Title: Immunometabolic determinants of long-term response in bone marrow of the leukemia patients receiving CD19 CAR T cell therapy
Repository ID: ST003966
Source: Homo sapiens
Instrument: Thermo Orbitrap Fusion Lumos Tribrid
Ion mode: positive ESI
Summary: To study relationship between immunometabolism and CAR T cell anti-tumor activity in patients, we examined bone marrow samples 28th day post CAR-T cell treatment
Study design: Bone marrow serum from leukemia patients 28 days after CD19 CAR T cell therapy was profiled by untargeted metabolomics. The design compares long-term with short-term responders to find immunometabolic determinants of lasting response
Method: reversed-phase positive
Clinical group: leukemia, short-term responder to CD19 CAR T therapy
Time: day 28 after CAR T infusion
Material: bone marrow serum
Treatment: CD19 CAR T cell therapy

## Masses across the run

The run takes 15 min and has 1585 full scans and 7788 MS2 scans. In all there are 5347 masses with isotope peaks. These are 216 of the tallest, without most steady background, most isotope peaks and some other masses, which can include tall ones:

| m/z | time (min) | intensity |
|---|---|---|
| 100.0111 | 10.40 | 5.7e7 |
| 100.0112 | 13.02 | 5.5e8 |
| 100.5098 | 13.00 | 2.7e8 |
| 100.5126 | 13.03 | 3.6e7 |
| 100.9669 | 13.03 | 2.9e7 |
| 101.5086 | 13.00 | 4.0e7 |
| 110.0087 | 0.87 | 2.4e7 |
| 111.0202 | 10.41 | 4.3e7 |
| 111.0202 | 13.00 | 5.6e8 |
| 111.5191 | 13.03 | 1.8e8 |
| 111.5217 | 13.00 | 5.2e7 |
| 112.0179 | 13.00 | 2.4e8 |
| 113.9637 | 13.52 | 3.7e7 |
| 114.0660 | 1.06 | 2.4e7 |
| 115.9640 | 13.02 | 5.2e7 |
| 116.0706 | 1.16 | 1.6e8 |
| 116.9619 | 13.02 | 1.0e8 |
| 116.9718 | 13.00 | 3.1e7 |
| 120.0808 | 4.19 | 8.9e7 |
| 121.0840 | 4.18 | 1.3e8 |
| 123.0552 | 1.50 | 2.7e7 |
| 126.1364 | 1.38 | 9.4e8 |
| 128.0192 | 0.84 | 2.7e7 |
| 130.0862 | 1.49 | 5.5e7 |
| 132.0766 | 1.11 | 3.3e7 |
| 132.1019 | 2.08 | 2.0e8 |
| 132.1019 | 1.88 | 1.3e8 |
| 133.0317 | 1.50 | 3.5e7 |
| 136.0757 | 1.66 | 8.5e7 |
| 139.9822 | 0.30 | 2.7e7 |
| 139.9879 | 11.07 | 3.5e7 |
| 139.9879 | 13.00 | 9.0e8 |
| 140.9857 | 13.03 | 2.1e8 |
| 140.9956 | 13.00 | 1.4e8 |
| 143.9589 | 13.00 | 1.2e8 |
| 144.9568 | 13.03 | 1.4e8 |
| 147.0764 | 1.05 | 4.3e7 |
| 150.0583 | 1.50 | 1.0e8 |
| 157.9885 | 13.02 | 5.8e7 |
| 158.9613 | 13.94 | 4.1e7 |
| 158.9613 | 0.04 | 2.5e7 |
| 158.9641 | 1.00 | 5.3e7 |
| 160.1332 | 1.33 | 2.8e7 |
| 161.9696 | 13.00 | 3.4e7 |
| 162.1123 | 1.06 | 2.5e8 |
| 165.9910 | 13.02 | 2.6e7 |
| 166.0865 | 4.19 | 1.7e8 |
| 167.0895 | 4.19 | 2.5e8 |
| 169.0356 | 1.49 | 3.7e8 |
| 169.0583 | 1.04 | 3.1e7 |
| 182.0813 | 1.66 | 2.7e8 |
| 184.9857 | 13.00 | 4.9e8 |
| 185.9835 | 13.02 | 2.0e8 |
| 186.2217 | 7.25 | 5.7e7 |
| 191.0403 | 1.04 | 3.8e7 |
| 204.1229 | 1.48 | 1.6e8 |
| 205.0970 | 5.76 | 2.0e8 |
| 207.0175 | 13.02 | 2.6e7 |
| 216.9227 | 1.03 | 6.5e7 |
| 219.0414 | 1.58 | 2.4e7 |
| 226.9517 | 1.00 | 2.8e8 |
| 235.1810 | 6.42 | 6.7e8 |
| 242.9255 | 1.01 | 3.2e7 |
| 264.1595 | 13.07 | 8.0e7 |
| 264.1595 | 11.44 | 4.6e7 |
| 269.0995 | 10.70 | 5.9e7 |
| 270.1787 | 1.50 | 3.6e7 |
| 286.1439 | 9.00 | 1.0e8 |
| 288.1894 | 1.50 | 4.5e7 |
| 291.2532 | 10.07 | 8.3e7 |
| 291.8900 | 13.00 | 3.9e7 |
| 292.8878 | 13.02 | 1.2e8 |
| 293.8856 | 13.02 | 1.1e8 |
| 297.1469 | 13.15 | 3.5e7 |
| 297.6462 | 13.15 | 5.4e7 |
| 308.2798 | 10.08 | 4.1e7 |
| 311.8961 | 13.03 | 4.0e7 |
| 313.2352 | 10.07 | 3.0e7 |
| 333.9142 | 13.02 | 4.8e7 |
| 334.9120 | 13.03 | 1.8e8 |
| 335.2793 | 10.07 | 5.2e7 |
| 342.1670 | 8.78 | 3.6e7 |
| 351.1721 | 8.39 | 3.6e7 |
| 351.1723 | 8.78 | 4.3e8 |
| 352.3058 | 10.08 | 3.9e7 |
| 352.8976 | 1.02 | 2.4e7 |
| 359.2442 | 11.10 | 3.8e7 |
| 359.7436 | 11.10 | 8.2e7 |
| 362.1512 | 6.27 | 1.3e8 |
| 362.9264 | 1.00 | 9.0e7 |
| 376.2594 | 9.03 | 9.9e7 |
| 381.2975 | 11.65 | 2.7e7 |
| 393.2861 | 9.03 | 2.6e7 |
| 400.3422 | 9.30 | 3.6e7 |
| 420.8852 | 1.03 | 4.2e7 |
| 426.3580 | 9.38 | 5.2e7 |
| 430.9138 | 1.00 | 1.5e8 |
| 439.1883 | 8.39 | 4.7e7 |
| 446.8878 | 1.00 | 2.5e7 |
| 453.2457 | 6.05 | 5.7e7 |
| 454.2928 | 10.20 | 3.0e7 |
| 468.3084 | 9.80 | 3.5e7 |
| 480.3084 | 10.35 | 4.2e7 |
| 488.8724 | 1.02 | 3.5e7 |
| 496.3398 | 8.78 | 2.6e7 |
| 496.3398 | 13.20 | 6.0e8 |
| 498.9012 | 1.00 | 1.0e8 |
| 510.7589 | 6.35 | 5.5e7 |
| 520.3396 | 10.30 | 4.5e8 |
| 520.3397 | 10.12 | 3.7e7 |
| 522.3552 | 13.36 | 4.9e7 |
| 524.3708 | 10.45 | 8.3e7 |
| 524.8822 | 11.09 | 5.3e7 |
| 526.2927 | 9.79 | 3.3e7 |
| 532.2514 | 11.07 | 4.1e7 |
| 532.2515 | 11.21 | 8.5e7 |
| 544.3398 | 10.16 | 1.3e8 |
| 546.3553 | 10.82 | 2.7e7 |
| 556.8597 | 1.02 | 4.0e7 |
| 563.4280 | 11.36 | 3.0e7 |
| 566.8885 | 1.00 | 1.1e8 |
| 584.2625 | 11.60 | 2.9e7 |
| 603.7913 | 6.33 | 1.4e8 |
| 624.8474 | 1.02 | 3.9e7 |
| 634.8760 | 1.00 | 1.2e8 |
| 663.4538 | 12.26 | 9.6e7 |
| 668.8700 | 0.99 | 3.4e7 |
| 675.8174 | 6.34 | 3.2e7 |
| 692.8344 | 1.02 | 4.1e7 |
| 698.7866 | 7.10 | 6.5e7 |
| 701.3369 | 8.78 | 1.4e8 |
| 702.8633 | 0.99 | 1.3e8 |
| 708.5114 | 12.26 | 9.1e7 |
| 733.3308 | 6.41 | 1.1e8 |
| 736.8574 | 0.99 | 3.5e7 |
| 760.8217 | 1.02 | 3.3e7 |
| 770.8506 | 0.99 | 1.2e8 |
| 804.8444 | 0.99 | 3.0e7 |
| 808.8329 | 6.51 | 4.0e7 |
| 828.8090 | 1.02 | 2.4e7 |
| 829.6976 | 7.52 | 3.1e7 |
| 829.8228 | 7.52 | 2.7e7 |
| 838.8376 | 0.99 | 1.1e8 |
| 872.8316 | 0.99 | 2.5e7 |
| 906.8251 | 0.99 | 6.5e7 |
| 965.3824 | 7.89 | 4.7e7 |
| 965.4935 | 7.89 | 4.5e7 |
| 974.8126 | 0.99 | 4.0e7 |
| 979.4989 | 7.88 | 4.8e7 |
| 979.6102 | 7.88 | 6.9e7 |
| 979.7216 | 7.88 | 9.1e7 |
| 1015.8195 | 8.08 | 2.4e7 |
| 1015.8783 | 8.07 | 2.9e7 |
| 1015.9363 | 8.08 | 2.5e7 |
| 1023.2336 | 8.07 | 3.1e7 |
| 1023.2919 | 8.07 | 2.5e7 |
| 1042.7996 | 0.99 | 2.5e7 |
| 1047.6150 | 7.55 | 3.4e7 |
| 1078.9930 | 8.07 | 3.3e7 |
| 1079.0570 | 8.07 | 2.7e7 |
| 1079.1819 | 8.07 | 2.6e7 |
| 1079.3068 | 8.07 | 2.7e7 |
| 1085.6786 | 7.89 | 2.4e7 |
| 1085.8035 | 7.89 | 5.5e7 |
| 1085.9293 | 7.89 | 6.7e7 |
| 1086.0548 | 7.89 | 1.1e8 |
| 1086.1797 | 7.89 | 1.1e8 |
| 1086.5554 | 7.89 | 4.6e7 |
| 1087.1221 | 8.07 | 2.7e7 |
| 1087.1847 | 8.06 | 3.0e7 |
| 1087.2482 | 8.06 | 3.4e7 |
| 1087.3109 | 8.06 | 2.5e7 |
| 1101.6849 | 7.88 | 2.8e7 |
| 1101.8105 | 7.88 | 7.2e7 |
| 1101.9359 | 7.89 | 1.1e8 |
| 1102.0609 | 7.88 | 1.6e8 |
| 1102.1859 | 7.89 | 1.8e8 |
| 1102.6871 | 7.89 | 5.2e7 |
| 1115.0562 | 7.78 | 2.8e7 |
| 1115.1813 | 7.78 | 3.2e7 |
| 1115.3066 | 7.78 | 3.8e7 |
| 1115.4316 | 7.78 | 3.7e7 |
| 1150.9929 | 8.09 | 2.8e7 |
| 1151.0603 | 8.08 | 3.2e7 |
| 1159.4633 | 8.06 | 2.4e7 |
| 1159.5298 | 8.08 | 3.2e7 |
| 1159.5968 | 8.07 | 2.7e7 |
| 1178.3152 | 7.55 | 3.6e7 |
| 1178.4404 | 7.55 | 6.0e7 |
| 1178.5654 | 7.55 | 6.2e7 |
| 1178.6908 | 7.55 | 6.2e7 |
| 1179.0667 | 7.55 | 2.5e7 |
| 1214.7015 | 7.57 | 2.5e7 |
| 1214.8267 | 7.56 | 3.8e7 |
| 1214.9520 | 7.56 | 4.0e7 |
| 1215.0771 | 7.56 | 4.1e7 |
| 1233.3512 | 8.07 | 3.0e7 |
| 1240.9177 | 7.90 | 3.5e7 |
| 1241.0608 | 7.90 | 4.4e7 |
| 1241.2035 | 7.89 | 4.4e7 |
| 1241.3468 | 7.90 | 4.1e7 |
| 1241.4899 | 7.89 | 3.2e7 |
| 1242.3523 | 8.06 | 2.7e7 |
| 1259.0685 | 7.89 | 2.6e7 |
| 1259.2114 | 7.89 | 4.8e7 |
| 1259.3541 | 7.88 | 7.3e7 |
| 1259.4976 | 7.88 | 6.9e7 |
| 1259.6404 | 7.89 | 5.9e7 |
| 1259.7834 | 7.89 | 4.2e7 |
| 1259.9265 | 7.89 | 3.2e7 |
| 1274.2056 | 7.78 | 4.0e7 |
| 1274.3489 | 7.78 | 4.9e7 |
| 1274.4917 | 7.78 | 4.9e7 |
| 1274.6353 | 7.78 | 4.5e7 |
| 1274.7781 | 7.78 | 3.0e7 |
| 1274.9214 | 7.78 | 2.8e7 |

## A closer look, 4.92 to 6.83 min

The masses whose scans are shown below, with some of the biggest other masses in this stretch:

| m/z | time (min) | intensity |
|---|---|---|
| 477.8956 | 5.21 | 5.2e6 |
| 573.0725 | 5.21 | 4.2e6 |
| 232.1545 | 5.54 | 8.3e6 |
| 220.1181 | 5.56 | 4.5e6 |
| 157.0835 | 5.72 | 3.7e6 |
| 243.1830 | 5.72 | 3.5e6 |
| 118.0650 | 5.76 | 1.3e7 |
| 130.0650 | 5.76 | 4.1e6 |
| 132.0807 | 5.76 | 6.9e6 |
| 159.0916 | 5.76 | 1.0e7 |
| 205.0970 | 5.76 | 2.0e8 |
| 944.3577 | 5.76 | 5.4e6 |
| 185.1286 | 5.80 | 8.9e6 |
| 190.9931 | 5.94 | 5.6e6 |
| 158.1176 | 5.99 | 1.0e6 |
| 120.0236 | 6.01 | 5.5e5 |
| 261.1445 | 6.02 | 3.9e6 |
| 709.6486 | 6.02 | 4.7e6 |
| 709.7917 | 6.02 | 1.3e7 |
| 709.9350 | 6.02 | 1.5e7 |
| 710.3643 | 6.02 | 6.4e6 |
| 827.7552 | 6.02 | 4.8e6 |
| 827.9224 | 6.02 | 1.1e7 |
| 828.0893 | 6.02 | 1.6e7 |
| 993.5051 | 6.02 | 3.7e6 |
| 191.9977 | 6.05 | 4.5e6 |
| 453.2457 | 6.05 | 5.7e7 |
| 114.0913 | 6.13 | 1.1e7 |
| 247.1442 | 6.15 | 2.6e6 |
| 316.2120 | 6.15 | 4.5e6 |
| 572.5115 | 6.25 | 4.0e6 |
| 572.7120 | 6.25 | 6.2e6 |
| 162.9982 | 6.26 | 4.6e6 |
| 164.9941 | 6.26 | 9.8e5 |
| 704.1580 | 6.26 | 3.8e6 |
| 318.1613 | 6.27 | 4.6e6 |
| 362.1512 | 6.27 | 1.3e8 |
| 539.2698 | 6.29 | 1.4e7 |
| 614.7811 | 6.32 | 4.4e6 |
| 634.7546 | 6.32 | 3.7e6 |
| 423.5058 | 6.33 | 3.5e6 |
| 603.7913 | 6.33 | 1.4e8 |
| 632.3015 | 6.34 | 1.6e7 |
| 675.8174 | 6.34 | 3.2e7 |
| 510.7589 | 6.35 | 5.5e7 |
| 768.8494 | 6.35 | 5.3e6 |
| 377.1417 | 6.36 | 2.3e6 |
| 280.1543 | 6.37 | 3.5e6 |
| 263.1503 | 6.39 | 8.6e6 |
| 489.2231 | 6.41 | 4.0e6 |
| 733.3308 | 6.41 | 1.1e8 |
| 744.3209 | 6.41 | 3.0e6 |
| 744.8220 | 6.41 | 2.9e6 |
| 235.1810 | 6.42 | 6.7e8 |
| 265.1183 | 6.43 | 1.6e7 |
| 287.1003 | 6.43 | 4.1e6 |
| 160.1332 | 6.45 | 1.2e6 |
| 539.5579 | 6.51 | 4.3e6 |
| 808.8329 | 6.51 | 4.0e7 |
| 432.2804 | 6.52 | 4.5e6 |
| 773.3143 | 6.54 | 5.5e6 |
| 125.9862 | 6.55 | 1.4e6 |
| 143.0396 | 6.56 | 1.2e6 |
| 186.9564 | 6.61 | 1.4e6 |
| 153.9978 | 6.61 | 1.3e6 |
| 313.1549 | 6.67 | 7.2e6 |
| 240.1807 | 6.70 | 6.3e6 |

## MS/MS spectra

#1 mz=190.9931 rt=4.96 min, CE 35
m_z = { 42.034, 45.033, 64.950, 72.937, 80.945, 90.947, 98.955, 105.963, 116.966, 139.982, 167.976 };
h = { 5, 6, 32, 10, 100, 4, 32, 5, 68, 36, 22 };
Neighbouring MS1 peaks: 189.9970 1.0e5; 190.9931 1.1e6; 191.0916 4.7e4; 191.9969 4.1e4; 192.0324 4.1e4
Reads as inorganic or metal-containing ion. (p = 0.80)

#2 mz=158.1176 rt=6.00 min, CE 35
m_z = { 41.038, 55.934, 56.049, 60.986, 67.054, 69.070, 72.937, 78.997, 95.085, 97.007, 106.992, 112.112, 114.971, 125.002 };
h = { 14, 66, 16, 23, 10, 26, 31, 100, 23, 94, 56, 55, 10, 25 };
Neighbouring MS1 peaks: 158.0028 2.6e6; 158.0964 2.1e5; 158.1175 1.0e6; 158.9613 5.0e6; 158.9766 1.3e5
Best ion formula, uncertain: C8H16NO2+. Much of the strong signal is not assigned to this ion. The spectrum may be mixed.

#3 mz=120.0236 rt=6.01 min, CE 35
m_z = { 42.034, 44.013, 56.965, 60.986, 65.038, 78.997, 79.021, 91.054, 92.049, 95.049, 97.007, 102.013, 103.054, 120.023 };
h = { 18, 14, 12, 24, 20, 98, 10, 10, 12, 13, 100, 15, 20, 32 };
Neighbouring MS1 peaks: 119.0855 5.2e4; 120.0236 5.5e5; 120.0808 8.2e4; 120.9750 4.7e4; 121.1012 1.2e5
Mass differences fit H2O to 102.013. Low-mass fragments fit 42.034 C2H4N+. No confident formula. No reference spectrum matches.

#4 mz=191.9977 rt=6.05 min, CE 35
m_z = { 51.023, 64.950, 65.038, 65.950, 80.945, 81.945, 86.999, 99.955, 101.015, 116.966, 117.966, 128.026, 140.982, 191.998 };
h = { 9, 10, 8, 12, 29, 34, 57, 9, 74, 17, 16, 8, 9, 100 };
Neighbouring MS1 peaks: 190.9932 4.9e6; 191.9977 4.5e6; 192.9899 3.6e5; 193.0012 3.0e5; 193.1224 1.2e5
Tentatively Clopidol, Cc1[nH]c(C)c(Cl)c(=O)c1Cl or a related isomer (C7H7Cl2NO, [M+H]+). (p = 0.58).
Chance of each structure for C7H7Cl2NO [M+H]+: Clopidol, Cc1[nH]c(C)c(Cl)c(=O)c1Cl: 38% | none of these: 62%
Peak formulas, by exact mass: 51.023 C4H3+ | 65.038 C5H5+ | 86.999 C4H4Cl+ | 101.015 C5H6Cl+ loss of C2H2ClNO | 128.026 C6H7ClN+ loss of CHClO | 191.998 precursor

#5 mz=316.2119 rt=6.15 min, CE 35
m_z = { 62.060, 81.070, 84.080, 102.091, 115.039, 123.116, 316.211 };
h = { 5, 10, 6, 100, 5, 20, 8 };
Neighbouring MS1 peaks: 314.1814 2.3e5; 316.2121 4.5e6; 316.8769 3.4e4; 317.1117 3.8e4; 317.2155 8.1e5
Ion C16H30NO5+, likely [M+H]+ of C16H29NO5; structure open. (p = 0.90).
Chance of each structure for C16H29NO5 [M+H]+: COC(=O)CCC(=O)OCCN1C(C)(C)CC(O)CC1(C)C: 6% | CC1(C)CC(OC(=O)CCCC(=O)O)CC(C)(C)N1CCO (in silico): 3% | COC(=O)CCC(=O)OC1CC(C)(C)N(CCO)C(C)(C)C1 (in silico): 3% | none of these: 88%
Peak formulas, by exact mass: 62.060 C2H8NO+ | 81.070 C6H9+ | 84.080 C5H10N+ | 102.091 C5H12NO+ | 115.039 C5H7O3+ | 123.116 C9H15+ | 316.211 precursor

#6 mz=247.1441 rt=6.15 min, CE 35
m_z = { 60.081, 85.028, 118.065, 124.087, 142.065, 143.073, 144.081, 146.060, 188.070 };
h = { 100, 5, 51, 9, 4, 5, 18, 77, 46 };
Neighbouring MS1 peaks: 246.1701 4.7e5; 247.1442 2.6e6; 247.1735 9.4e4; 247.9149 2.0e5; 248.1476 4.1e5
[M+H]+, C14H18N2O2, C[N+](C)(C)C(Cc1c[nH]c2ccccc12)C(=O)[O-], Hypaphorine [level 2].
Peak formulas, by exact mass: 60.081 C3H10N+ protonated trimethylamine | 118.065 C8H8N+ from *c1c[nH]c2ccccc12 | 142.065 C10H8N+ | 144.081 C10H10N+ | 146.060 C9H8NO+ | 188.070 C11H10NO2+ loss of C3H9N

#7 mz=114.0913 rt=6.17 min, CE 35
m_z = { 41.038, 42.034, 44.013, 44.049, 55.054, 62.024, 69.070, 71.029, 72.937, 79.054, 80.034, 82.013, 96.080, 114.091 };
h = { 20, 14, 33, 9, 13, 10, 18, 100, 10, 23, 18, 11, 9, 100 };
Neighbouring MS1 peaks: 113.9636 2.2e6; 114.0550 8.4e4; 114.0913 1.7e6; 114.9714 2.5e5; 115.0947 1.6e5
Composition C6H12NO+; not identified further. The spectrum may be mixed.

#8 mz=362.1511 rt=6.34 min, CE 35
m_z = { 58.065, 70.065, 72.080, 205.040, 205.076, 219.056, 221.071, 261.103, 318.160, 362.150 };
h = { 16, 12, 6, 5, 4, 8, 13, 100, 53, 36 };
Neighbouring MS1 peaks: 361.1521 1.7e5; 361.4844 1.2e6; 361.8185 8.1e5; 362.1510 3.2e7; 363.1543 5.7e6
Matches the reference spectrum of Levofloxacin. Formula C18H20FN3O4, ion [M+H]+, structure CC1COc2c(N3CCN(C)CC3)c(F)cc3c(=O)c(C(=O)O)cn1c23. Class: Organoheterocyclic compounds / Quinolines and derivatives.
Peak formulas, by exact mass: 58.065 C3H8N+ | 70.065 C4H8N+ | 72.080 C4H10N+ | 205.040 C10H6FN2O2+ | 205.076 C11H10FN2O+ | 219.056 C11H8FN2O2+ | 221.071 C11H10FN2O2+ | 261.103 C14H14FN2O2+ | 318.160 C17H21FN3O2+ loss of CO2 | 362.150 precursor

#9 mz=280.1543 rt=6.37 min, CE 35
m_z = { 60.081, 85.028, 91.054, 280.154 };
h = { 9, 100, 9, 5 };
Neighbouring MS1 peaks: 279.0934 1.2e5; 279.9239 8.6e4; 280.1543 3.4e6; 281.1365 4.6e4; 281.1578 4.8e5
Phenylacetyl-carnitine, C15H22NO4, [M]+, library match (level 2). SMILES C[N+](C)(C)CC(CC(=O)O)OC(=O)Cc1ccccc1.
Peak formulas, by exact mass: 60.081 C3H10N+ protonated trimethylamine | 85.028 C4H5O2+ acylcarnitine marker | 91.054 C7H7+ benzyl/tropylium | 280.154 precursor

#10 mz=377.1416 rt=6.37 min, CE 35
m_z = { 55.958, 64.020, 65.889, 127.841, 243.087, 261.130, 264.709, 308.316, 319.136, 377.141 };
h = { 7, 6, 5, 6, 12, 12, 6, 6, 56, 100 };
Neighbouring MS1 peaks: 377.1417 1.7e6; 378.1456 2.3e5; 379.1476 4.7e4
Best ion formula, uncertain: C14H26NaO10+. This scan alone may not settle the call. (p = 0.75).
Peak formulas, by exact mass: 261.130 C10H22NaO6+ | 319.136 C12H24NaO8+ loss of C2H2O2 | 377.141 precursor

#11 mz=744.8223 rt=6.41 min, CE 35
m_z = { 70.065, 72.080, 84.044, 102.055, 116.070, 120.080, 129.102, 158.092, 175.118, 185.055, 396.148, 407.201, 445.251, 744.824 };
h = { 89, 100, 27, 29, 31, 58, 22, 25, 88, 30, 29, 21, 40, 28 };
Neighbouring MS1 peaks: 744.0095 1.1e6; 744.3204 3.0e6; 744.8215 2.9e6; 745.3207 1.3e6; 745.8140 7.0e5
Low-mass fragments fit 158.092 C6H12N3O2+, 129.102 C6H13N2O+, 120.080 C8H10N+, 116.070 C5H10NO2+, 102.055 C4H8NO2+, 84.044 C4H6NO+, 72.080 C4H10N+, 70.065 C4H8N+. Possible markers: 120.080 (phenylalanine immonium), 84.044 (glutamate or glutamine fragment), 70.065 (proline immonium). No confident formula. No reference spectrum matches. The spectrum may be mixed.

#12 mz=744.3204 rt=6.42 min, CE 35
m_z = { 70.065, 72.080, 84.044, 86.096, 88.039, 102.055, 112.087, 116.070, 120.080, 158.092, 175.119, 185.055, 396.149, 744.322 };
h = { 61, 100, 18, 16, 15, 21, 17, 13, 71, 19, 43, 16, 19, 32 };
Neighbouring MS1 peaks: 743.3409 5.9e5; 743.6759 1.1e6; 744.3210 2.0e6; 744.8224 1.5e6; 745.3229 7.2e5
Low-mass fragments fit 158.092 C6H12N3O2+, 120.080 C8H10N+, 116.070 C5H10NO2+, 112.087 C5H10N3+, 102.055 C4H8NO2+, 88.039 C3H6NO2+, 86.096 C5H12N+, 84.044 C4H6NO+, 72.080 C4H10N+, 70.065 C4H8N+. Possible markers: 120.080 (phenylalanine immonium), 86.096 (leucine or isoleucine immonium), 84.044 (glutamate or glutamine fragment). No confident formula. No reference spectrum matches. The spectrum may be mixed.

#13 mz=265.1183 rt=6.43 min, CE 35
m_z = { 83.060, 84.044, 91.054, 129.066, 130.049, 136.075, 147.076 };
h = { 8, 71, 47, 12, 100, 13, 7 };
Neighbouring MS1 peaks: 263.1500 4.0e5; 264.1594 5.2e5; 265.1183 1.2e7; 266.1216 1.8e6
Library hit: Phenylacetylglutamine; C13H16N2O4; [M+H]+; N=C(O)CCC(N=C(O)Cc1ccccc1)C(=O)O. Belongs to Organic acids and derivatives > Carboxylic acids and derivatives.
Peak formulas, by exact mass: 83.060 C4H7N2+ | 84.044 C4H6NO+ | 91.054 C7H7+ benzyl/tropylium | 129.066 C5H9N2O2+ | 130.049 C5H8NO3+ from *C(CCC(=N)O)C(=O)O | 136.075 C8H10NO+ from *N=C(O)Cc1ccccc1 | 147.076 C5H11N2O3+

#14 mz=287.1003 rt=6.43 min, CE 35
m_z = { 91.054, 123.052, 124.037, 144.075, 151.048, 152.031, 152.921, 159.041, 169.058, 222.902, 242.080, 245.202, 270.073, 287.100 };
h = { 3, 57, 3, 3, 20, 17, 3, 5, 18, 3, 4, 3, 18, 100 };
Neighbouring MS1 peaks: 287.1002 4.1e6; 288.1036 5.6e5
Comes out with scan 13, and together they fit one molecule, C13H16N2O4, as [M+H]+ there and [M+Na]+ here. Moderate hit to Phenylacetylglutamine, N=C(O)CCC(N=C(O)Cc1ccccc1)C(=O)O; C13H16N2O4 as [M+Na]+. The formula is firmer than the structure. Belongs to Organic acids and derivatives / Carboxylic acids and derivatives.
Peak formulas, by exact mass: 123.052 C4H8N2NaO+ | 151.048 C5H8N2NaO2+ | 152.031 C5H7NNaO3+ | 169.058 C5H10N2NaO3+ | 270.073 C13H13NNaO4+ loss of NH3 | 287.100 precursor

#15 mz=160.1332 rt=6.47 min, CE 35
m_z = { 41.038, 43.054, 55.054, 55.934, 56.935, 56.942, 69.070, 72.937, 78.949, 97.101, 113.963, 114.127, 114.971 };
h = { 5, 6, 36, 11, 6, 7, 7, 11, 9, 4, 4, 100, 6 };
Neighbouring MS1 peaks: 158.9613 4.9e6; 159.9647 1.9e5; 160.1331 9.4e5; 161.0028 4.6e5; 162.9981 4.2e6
Composition C8H18NO2+; not identified further. (p = 1.00).
Peak formulas, by exact mass: 41.038 C3H5+ | 43.054 C3H7+ | 55.054 C4H7+ | 69.070 C5H9+ loss of C3H9NO2 | 97.101 C7H13+ loss of CH5NO2 | 114.127 C7H16N+ loss of CH2O2

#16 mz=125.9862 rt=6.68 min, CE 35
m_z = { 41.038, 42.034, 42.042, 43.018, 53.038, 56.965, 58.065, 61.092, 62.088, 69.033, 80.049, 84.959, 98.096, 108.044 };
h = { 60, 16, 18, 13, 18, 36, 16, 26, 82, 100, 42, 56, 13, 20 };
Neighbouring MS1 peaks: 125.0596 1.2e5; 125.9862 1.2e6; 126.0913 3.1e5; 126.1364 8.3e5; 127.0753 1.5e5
No confident formula. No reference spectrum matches. The spectrum may be mixed.

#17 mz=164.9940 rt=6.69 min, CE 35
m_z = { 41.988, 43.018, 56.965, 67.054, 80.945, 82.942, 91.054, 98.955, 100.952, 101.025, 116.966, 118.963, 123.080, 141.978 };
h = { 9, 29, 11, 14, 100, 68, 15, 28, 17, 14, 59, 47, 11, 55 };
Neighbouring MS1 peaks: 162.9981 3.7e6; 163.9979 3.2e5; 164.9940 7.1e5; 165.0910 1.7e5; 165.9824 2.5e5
Reads as inorganic or metal-containing ion. (p = 0.80)

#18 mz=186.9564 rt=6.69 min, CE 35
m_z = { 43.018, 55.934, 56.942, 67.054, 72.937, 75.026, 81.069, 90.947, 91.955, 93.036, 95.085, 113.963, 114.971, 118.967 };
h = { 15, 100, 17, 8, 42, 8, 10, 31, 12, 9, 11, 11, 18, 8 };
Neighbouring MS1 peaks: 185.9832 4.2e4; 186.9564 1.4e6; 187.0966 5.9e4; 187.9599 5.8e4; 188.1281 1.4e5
Reads as inorganic or metal-containing ion. (p = 0.80)

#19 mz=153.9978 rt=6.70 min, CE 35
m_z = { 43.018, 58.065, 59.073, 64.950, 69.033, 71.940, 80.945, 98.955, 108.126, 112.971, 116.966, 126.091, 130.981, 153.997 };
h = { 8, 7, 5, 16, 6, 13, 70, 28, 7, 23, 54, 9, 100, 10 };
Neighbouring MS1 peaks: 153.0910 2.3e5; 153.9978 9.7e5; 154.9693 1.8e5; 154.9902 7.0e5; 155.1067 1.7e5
Reads as inorganic or metal-containing ion. (p = 0.80)

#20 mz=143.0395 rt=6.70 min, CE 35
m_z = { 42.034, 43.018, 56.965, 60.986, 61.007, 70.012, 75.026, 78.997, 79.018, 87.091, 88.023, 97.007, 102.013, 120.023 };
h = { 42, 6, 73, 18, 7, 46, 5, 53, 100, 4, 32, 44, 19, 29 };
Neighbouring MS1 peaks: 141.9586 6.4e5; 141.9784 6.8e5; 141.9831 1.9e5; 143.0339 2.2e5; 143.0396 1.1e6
Low-mass fragments fit 42.034 C2H4N+. No confident formula. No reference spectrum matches.

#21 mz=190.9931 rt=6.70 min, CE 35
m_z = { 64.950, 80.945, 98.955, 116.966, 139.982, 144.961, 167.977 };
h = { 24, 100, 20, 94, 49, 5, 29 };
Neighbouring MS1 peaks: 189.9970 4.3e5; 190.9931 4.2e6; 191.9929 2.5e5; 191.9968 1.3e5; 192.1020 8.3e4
Reads as inorganic or metal-containing ion. (p = 0.80)

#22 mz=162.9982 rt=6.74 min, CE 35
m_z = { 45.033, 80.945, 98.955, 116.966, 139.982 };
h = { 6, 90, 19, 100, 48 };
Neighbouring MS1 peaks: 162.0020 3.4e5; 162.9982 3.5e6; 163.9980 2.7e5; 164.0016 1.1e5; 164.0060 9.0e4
Reads as inorganic or metal-containing ion. (p = 0.80)

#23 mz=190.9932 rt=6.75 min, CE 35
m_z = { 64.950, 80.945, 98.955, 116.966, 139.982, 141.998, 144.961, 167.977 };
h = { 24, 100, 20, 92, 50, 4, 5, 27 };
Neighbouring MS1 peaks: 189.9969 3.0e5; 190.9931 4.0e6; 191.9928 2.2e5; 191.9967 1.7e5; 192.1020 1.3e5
Reads as inorganic or metal-containing ion. (p = 0.80)

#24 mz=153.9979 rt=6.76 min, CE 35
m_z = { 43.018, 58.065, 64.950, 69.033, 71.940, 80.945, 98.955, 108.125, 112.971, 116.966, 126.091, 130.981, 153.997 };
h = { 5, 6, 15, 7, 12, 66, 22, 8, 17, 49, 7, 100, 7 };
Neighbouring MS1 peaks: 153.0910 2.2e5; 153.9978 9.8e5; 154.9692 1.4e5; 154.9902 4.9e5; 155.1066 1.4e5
Reads as inorganic or metal-containing ion. (p = 0.80)

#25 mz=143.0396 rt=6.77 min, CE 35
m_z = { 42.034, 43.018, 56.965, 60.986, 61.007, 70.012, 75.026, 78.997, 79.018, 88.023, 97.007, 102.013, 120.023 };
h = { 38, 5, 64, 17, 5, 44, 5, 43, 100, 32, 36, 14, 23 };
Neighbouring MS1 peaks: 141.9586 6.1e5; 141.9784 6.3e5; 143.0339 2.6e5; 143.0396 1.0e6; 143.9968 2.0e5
Low-mass fragments fit 42.034 C2H4N+. No confident formula. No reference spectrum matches.

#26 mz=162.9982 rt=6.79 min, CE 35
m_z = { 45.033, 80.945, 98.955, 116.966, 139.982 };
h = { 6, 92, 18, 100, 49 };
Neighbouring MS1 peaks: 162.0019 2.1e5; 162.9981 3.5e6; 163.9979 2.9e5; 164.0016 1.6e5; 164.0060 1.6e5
Reads as inorganic or metal-containing ion. (p = 0.80)

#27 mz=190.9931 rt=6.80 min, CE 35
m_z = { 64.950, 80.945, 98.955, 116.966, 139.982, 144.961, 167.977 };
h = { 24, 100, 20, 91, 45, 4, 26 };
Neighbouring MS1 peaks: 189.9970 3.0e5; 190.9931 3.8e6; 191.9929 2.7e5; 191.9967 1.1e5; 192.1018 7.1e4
Reads as inorganic or metal-containing ion. (p = 0.80)

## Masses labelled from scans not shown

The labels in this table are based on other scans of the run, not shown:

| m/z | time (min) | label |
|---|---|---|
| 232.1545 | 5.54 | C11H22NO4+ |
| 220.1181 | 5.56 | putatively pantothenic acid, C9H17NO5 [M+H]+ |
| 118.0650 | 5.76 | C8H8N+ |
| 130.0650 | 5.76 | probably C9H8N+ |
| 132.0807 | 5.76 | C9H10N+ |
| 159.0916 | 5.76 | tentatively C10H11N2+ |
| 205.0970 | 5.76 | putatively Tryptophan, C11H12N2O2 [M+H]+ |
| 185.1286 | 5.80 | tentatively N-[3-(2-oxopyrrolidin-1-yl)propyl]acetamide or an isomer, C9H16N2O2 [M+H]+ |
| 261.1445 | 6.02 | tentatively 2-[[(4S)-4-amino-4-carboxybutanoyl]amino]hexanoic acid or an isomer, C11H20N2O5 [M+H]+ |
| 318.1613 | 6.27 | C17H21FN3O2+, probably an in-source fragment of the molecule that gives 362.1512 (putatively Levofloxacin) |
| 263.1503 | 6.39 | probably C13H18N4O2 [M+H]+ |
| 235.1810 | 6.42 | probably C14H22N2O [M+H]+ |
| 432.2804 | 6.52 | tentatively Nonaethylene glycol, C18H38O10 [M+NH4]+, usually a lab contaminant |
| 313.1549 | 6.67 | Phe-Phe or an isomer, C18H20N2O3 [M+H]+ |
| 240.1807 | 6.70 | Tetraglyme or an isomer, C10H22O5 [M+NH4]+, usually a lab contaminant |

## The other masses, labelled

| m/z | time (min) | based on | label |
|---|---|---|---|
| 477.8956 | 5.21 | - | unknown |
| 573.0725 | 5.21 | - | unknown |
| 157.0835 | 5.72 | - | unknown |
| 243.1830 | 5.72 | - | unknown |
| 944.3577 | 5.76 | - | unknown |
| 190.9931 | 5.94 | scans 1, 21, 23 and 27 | probably an inorganic or metal-containing ion |
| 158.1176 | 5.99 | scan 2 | tentatively C8H16NO2+ (the spectrum may be mixed) |
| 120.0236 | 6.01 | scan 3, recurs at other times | unknown (perhaps background, or a peak's tail) |
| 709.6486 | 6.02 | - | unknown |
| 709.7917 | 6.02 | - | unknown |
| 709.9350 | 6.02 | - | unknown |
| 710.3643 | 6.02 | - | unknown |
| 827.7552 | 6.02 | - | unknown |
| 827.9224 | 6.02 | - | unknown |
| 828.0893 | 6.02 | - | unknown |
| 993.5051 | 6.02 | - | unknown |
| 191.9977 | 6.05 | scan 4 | tentatively Clopidol or an isomer, C7H7Cl2NO [M+H]+ |
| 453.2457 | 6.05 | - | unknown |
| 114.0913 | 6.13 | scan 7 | probably C6H12NO+ (the spectrum may be mixed) |
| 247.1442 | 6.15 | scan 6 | putatively Hypaphorine, C14H18N2O2 [M+H]+ |
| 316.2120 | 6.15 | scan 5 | probably C16H29NO5 [M+H]+ |
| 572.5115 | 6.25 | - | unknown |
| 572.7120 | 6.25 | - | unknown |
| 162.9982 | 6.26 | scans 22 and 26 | probably an inorganic or metal-containing ion |
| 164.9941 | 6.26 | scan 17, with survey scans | probably an isotope peak of 162.9982 |
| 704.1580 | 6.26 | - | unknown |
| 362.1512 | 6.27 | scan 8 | putatively Levofloxacin, C18H20FN3O4 [M+H]+ |
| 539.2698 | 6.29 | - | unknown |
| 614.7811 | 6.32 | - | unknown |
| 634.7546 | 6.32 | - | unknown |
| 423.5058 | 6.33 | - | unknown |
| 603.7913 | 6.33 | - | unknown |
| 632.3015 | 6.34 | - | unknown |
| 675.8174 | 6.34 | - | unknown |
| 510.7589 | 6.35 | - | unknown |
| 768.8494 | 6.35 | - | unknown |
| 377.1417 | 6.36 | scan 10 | tentatively C14H26NaO10+ |
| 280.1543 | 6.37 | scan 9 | putatively Phenylacetyl-carnitine, C15H22NO4 [M]+ |
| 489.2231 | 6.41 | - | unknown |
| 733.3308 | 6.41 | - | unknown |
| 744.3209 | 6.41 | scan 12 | unknown |
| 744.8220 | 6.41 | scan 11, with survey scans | probably an isotope peak of 744.3209 |
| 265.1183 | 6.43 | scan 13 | putatively Phenylacetylglutamine, C13H16N2O4 [M+H]+ |
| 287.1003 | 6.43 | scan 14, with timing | probably [M+Na]+ of the molecule that gives 265.1183 (putatively Phenylacetylglutamine) |
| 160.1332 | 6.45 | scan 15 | C8H18NO2+ |
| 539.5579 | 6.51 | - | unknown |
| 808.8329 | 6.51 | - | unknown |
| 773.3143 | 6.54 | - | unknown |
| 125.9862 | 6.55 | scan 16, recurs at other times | unknown (perhaps background, or a peak's tail) |
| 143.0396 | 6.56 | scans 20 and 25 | unknown |
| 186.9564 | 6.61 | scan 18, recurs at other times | probably an inorganic or metal-containing ion (perhaps background, or a peak's tail) |
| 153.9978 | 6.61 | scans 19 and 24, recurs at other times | probably an inorganic or metal-containing ion (perhaps background, or a peak's tail) |

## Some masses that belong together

- At 6.27 min, 2 masses probably come from one molecule, putatively Levofloxacin (C18H20FN3O4): 362.1512 [M+H]+ and 318.1613 fragment.
- At 6.43 min, 2 masses probably come from one molecule, putatively Phenylacetylglutamine (C13H16N2O4): 265.1183 [M+H]+ and 287.1003 [M+Na]+.